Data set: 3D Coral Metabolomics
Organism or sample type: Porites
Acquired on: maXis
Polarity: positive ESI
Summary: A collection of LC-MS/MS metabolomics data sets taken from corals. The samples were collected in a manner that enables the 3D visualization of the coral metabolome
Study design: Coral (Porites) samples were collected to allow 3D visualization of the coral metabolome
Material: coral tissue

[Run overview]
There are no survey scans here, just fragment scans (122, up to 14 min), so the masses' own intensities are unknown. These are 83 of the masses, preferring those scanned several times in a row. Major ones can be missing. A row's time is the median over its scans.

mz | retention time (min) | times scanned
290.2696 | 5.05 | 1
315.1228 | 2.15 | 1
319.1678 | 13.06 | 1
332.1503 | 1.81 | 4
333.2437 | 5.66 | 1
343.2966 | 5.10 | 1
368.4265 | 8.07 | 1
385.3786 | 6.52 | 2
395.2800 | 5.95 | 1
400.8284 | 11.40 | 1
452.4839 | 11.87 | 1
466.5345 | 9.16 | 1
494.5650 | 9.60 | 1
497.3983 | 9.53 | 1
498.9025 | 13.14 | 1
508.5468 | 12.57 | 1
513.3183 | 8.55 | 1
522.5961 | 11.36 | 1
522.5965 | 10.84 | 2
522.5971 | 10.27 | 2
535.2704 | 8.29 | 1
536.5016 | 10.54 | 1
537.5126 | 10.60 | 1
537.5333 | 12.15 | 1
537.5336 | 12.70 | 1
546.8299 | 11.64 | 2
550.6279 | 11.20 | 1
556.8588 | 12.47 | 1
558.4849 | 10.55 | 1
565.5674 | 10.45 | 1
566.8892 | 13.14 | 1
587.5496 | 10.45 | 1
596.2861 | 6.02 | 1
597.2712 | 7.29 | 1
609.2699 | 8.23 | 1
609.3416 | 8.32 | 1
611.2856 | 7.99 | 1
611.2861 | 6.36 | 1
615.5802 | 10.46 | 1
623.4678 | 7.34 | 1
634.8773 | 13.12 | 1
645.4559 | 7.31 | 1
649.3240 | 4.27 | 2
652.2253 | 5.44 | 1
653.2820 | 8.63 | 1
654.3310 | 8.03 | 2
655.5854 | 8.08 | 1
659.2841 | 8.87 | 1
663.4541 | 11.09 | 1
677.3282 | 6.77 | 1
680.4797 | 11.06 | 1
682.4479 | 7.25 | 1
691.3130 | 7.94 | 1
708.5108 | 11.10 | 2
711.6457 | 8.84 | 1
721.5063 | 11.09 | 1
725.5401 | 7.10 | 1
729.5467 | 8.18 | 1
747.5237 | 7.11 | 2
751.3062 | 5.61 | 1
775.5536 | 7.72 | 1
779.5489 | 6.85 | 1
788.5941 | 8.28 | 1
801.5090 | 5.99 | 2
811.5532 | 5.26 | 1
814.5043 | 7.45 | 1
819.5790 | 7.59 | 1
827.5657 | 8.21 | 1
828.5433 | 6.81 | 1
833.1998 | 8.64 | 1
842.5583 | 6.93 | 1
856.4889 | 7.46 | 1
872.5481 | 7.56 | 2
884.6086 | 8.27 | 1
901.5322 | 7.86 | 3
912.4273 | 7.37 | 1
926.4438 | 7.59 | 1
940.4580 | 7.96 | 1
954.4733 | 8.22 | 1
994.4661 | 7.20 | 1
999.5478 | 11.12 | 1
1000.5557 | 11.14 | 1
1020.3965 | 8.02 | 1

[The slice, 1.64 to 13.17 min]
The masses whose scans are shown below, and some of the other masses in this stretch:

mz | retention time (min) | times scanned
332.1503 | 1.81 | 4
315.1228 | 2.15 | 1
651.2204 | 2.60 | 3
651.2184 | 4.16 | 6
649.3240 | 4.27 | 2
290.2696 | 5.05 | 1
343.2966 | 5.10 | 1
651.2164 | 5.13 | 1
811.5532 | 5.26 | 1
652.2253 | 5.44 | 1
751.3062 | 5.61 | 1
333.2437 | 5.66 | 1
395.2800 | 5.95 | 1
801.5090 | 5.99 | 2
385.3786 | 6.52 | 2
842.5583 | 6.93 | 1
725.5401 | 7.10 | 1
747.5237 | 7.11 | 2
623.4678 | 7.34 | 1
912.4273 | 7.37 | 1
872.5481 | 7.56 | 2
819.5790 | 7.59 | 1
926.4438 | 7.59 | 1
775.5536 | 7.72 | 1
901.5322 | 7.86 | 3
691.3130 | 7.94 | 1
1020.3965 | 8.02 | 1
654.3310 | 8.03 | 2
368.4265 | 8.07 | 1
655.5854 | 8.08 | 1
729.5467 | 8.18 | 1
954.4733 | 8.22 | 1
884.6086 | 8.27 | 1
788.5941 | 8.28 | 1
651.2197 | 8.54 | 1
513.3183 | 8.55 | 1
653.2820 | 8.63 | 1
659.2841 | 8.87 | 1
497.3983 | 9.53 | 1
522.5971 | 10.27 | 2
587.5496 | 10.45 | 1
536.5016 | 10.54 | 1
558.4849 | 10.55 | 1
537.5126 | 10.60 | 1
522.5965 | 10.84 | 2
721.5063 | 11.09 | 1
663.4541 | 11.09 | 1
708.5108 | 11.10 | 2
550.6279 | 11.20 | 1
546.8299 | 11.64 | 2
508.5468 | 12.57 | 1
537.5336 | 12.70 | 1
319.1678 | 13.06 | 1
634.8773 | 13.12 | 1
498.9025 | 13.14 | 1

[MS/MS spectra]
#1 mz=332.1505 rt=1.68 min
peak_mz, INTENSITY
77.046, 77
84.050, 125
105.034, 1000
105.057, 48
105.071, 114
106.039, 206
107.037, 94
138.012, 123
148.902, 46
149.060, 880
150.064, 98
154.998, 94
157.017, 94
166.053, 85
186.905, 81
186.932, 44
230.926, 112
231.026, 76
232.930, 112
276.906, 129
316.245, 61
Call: Tentative composition C18H22NO5+. This scan alone may not settle the call.
Assigned peaks: 149.060 C9H9O2+ (C9H13NO3 lost); 105.034 C7H5O+

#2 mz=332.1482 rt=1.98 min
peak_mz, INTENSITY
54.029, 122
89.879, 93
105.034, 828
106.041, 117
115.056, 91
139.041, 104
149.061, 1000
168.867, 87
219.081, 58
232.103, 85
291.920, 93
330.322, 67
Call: [M+NH4]+ of C18H18O5; probably Diethylene glycol dibenzoate, O=C(OCCOCCOC(=O)c1ccccc1)c1ccccc1 or a near isomer. Class: Benzene and substituted derivatives.
Possible structures for C18H18O5 [M+NH4]+ (probability): 47% Diethylene glycol dibenzoate, O=C(OCCOCCOC(=O)c1ccccc1)c1ccccc1; 53% something else
Assigned peaks: 219.081 C16H11O+; 149.061 C9H9O2+ (C9H13NO3 lost); 105.034 C7H5O+

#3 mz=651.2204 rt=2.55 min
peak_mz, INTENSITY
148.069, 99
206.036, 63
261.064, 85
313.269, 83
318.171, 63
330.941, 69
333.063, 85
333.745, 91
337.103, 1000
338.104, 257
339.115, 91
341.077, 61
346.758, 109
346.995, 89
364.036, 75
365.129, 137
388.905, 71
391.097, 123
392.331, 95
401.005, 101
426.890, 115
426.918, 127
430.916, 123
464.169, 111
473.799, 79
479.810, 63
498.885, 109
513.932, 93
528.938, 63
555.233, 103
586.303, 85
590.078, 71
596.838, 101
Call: Tentative composition C36H36NaO10+. This ion alone may not settle the call.
Assigned peaks: 341.077 C20H14NaO4+; 333.063 C16H13O8+

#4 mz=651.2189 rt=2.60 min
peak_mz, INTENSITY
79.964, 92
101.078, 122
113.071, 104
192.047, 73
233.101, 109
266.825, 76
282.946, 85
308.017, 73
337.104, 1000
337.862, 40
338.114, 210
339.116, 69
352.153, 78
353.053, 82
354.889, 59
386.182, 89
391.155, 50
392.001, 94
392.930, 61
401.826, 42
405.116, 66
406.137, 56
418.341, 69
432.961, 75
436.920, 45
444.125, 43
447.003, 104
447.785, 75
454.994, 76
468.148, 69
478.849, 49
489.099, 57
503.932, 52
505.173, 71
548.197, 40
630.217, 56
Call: Tentative composition C36H36NaO10+.
Assigned peaks: 353.053 C15H13O10+

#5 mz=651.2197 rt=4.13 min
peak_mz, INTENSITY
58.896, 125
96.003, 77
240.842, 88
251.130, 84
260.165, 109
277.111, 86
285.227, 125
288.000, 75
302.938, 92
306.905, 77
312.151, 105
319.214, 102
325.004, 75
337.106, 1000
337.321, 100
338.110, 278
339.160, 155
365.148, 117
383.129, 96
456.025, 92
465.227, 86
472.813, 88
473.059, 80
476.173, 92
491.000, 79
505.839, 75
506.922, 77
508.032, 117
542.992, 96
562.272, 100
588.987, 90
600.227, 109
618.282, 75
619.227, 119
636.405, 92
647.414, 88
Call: [2M+Na]+ of C18H18O5, probably Diethylene glycol dibenzoate, O=C(OCCOCCOC(=O)c1ccccc1)c1ccccc1. Class: Benzene and substituted derivatives. This ion alone may not settle the call.
Assigned peaks: 339.160 C21H23O4+; 251.130 C14H19O4+

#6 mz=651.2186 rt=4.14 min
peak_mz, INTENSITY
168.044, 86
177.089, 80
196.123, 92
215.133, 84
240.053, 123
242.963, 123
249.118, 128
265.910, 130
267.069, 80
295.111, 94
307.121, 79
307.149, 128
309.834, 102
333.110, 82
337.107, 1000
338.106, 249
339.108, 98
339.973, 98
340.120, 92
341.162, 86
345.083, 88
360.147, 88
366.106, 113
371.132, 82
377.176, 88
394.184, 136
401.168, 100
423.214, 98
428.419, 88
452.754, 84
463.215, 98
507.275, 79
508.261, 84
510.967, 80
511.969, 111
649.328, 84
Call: [2M+Na]+ of C18H18O5; best candidate, uncertain: Diethylene glycol dibenzoate, O=C(OCCOCCOC(=O)c1ccccc1)c1ccccc1. This ion alone may not settle the call.
Assigned peaks: 463.215 C28H31O6+ (C8H5NaO4 lost); 345.083 C14H17O10+; 341.162 C17H25O7+; 307.149 C24H19+; 267.069 C7H16NaO9+; 177.089 C9H14NaO2+

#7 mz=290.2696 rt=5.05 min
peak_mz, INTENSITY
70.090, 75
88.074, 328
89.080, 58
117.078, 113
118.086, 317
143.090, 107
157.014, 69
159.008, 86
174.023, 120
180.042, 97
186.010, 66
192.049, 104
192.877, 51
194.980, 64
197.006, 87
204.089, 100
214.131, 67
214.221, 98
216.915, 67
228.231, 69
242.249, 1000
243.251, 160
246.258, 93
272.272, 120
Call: Tentative composition C16H36NO3+. This spectrum alone may not be enough to confirm it.
Possible structures for C16H36NO3 [M]+ (probability): 19% dodecyl-hydroxy-bis(2-hydroxyethyl)azanium, CCCCCCCCCCCC[N+](O)(CCO)CCO; 81% something else
Assigned peaks: 242.249 C15H32NO+ (CH4O2 lost); 228.231 C14H30NO+ (C2H6O2 lost); 118.086 C5H12NO2+ (C11H24O lost); 88.074 C4H10NO+

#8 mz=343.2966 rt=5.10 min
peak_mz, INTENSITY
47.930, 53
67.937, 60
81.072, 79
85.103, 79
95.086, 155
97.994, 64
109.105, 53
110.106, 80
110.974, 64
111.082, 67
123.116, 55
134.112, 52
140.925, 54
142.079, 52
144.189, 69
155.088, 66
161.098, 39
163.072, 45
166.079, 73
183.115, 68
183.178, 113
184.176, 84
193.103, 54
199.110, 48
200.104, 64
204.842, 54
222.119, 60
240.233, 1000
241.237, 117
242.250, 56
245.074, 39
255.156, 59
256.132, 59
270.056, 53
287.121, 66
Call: Composition C19H39N2O3+; not identified further.
Assigned peaks: 242.250 C15H32NO+ (C4H7NO2 lost); 240.233 C15H30NO+ (C4H9NO2 lost); 123.116 C9H15+; 95.086 C7H11+

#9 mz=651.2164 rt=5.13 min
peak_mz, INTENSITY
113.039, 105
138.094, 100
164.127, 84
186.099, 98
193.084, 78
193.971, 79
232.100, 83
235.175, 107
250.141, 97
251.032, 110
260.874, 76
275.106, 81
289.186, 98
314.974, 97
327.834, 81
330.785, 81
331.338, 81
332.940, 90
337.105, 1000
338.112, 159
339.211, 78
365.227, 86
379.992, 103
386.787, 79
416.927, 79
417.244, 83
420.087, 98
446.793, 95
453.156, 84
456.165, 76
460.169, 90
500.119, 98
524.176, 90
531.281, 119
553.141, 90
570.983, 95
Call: Fragments with one fitting formula: 164.127 C7H18NO3+, 113.039 C9H5+.

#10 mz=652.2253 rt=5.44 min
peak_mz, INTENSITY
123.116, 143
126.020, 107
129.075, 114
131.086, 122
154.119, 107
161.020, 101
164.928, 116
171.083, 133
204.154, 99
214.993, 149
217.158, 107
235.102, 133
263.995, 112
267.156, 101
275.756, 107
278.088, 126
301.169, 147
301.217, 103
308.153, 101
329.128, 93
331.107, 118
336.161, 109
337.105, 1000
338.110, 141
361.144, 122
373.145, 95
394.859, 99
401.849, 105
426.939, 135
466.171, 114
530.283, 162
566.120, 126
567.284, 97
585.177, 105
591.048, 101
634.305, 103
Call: Fragments with one fitting formula: 131.086 C10H11+, 126.020 C5H4NO3+.

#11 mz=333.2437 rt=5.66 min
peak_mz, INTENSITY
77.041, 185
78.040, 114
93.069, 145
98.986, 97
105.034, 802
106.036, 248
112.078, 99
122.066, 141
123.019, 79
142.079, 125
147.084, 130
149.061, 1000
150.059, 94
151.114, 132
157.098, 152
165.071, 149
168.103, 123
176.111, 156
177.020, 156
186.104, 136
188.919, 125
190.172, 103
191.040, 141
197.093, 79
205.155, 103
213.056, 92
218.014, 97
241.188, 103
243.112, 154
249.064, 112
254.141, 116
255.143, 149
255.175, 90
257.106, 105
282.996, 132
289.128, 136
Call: Tentative composition C21H33O3+. Some main peaks are unassigned, so the spectrum may be mixed.

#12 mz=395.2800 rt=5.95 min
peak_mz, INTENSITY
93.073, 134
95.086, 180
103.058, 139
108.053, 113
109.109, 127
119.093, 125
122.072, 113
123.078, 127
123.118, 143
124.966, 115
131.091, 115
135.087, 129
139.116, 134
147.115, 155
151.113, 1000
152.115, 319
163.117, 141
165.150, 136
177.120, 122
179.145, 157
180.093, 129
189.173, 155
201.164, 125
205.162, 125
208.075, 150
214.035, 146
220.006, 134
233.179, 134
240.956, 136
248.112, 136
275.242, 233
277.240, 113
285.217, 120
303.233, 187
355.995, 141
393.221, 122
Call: Fragments with one fitting formula: 151.113 C10H15O+, 123.118 C9H15+, 95.086 C7H11+.

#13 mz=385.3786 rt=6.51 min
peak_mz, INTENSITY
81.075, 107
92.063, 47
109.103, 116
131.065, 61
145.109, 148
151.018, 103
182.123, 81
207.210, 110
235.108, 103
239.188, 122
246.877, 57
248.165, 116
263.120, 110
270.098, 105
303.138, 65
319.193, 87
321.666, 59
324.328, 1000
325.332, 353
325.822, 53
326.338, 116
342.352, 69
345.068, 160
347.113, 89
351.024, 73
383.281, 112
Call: Tentative composition C23H49N2O2+.
Possible structures for C23H48N2O2 [M+H]+ (probability): 15% N,N-dimethyl-3-(octadecanoylamino)propan-1-amine oxide, CCCCCCCCCCCCCCCCCC(=O)NCCC[N+](C)(C)[O-]; 85% something else
Assigned peaks: 324.328 C21H42NO+ (C2H7NO lost); 207.210 C15H27+

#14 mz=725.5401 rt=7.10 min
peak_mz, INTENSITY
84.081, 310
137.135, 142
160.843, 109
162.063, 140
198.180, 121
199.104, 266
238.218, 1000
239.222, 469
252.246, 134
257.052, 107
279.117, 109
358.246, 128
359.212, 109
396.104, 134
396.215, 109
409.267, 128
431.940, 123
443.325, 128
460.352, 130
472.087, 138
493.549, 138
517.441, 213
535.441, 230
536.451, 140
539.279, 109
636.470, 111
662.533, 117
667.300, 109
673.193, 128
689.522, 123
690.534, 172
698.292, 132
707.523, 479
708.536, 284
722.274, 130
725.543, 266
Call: Precursor loses 2 H2O to 689.522. Fragments with one fitting formula: 84.081 C5H10N+.

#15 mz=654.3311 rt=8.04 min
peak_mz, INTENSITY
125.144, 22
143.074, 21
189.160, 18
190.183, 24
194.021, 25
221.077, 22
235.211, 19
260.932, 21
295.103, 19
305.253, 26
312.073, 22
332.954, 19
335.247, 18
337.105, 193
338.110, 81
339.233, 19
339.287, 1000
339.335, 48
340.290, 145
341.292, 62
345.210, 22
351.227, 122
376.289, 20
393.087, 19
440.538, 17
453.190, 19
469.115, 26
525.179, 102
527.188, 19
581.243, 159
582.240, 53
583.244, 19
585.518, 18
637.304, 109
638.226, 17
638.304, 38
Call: Tentative composition C33H54NO8P2+. This spectrum alone may not be enough to confirm it.
Possible structures for C33H50O8P2 [M+NH4]+ (probability): 25% CC(C)(C)c1ccc(OP2(=O)OCC3(CO2)COP(=O)(Oc2ccc(C(C)(C)C)cc2C(C)(C)C)OC3)c(C(C)(C)C)c1; 75% something else
Assigned peaks: 637.304 C33H51O8P2+ (NH3 lost); 582.240 C28H42NO8P2+ (C5H12 lost); 581.243 C29H43O8P2+ (C4H11N lost); 525.179 C25H35O8P2+ (C8H19N lost); 351.227 C17H36O5P+; 339.287 C21H39O3+

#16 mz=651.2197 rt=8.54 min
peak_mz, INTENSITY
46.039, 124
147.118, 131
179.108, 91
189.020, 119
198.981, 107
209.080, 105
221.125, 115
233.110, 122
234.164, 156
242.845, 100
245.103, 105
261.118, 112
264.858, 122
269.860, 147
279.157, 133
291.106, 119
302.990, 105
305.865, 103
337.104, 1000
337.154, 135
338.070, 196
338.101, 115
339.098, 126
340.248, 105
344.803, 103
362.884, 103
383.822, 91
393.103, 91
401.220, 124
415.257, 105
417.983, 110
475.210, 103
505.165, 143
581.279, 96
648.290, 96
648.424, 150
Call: Precursor loses C6H10O4 to 505.165. Fragments with one fitting formula: 147.118 C11H15+.

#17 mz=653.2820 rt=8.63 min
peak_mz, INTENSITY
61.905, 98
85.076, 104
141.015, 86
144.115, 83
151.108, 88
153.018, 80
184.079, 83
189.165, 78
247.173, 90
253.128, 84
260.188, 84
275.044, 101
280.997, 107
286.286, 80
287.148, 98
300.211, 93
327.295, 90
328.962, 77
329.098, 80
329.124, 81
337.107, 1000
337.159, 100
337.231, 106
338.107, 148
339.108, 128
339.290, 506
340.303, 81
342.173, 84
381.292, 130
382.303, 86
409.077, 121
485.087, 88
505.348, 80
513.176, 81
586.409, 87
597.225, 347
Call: Ion C36H40F3N2O6+; neutral C36H39F3N2O6, RDBE 17; structure open.
Assigned peaks: 597.225 C32H32F3N2O6+ (C4H8 lost); 329.124 C19H16F3N2+; 300.211 C20H27FN+; 184.079 C6H12F2NO3+; 153.018 C7H5O4+; 151.108 C5H15N2O3+; 85.076 C4H9N2+

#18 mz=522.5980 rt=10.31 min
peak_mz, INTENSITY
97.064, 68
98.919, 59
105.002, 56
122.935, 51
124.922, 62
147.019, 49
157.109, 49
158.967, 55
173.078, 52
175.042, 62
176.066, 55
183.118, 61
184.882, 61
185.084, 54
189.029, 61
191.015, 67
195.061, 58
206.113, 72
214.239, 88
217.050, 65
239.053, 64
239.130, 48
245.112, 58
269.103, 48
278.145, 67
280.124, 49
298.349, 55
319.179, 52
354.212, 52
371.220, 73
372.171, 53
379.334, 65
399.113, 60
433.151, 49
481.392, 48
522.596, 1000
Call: Tentative composition C36H76N+.

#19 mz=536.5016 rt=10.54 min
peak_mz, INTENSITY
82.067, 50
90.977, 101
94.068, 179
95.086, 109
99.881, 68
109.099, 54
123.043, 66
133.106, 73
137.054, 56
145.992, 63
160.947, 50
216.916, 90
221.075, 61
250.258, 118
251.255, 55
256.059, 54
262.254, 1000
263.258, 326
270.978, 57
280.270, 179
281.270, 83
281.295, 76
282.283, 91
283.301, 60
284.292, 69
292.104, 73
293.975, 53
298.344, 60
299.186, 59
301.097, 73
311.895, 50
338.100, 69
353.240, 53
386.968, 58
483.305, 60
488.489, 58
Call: Tentatively the lipid Cer 34:2;O2 (C34H65NO3, [M+H]+).
Assigned peaks: 283.301 C19H39O+; 262.254 C18H32N+; 123.043 C7H7O2+; 95.086 C7H11+

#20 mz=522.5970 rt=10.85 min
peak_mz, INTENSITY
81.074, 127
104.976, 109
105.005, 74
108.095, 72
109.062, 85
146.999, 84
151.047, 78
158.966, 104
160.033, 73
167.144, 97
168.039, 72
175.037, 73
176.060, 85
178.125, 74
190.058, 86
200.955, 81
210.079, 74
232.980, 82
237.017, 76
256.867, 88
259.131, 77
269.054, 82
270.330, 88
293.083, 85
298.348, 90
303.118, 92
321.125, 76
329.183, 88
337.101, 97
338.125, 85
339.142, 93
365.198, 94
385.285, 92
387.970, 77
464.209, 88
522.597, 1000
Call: Tentative composition C36H76N+.

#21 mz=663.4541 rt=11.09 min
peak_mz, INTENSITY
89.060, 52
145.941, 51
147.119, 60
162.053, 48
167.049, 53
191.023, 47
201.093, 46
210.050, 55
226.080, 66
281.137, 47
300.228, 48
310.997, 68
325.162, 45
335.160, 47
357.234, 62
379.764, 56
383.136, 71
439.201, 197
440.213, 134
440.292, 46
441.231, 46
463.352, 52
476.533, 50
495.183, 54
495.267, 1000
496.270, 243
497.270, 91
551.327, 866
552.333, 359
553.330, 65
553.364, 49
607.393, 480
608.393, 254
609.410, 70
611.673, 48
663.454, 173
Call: C42H63O4P, [M+H]+: Tris(2,4-di-tert-butylphenyl)phosphate or an isomer (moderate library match). CC(C)(C)c1ccc(OP(=O)(Oc2ccc(C(C)(C)C)cc2C(C)(C)C)Oc2ccc(C(C)(C)C)cc2C(C)(C)C)c(C(C)(C)C)c1.
Assigned peaks: 663.454 precursor; 607.393 C38H56O4P+ (C4H8 lost); 551.327 C34H48O4P+ (C8H16 lost); 495.267 C30H40O4P+ (C12H24 lost); 439.201 C26H32O4P+

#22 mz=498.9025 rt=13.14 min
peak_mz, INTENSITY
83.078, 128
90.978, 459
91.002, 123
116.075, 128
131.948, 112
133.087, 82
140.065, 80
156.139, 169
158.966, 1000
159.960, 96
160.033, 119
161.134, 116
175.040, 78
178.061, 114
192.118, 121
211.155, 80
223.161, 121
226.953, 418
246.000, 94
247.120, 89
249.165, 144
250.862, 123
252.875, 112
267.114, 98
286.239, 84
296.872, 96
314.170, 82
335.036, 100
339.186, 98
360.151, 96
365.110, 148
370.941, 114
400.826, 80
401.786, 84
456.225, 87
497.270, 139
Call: Fragments with one fitting formula: 161.134 C12H17+, 156.139 C9H18NO+.

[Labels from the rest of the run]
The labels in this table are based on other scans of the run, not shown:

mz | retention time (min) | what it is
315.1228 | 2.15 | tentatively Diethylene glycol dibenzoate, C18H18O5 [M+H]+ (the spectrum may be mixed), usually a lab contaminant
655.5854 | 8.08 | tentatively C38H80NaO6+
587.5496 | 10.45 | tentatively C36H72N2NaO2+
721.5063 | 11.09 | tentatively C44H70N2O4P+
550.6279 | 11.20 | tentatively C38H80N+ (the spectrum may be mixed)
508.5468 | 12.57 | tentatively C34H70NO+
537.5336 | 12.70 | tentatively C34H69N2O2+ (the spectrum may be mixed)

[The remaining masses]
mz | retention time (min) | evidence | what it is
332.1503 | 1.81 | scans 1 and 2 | likely Diethylene glycol dibenzoate or an isomer, C18H18O5 [M+NH4]+, usually a lab contaminant
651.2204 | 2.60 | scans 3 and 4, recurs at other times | tentatively C36H36NaO10+ (perhaps background, or a peak's tail)
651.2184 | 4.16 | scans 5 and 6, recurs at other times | likely Diethylene glycol dibenzoate, C18H18O5 [2M+Na]+, usually a lab contaminant (perhaps background, or a peak's tail)
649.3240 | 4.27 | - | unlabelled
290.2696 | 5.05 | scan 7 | tentatively C16H36NO3+
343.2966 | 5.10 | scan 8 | C19H39N2O3+
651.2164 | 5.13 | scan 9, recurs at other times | unlabelled (perhaps background, or a peak's tail)
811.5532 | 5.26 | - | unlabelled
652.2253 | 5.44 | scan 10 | unlabelled
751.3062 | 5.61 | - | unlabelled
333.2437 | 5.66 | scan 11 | tentatively C21H33O3+ (the spectrum may be mixed)
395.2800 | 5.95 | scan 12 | unlabelled
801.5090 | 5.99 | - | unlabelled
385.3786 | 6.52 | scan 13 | tentatively C23H49N2O2+
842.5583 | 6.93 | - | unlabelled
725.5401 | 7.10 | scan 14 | unlabelled
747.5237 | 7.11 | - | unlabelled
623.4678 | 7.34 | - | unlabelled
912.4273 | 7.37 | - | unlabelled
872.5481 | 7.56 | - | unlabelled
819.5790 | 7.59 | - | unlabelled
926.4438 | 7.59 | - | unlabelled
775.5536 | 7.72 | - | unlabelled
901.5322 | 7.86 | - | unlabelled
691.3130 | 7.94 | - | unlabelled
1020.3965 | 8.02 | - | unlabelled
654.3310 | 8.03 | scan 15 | tentatively C33H54NO8P2+
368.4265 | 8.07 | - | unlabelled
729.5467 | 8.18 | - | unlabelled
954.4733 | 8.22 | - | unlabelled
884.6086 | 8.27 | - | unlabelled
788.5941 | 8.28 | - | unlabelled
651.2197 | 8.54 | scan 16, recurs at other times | unlabelled (perhaps background, or a peak's tail)
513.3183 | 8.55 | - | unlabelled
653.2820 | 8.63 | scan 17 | C36H40F3N2O6+
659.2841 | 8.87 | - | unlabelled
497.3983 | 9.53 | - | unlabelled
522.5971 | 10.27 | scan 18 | tentatively C36H76N+
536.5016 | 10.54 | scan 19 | tentatively Cer 34:2;O2, C34H65NO3 [M+H]+
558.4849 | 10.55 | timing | probably [M+Na]+ of the molecule that gives 536.5016 (tentatively Cer 34:2;O2)
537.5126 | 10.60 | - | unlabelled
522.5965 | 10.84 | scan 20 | tentatively C36H76N+
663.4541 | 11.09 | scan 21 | tentatively Tris(2,4-di-tert-butylphenyl)phosphate or an isomer, C42H63O4P [M+H]+, usually a lab contaminant
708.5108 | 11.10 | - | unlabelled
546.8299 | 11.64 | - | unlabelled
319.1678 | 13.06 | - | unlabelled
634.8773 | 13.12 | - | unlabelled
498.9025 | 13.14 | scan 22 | unlabelled

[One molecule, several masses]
- At 10.54 min, 2 masses probably come from one molecule, tentatively Cer 34:2;O2 (C34H65NO3): 536.5016 [M+H]+ and 558.4849 [M+Na]+.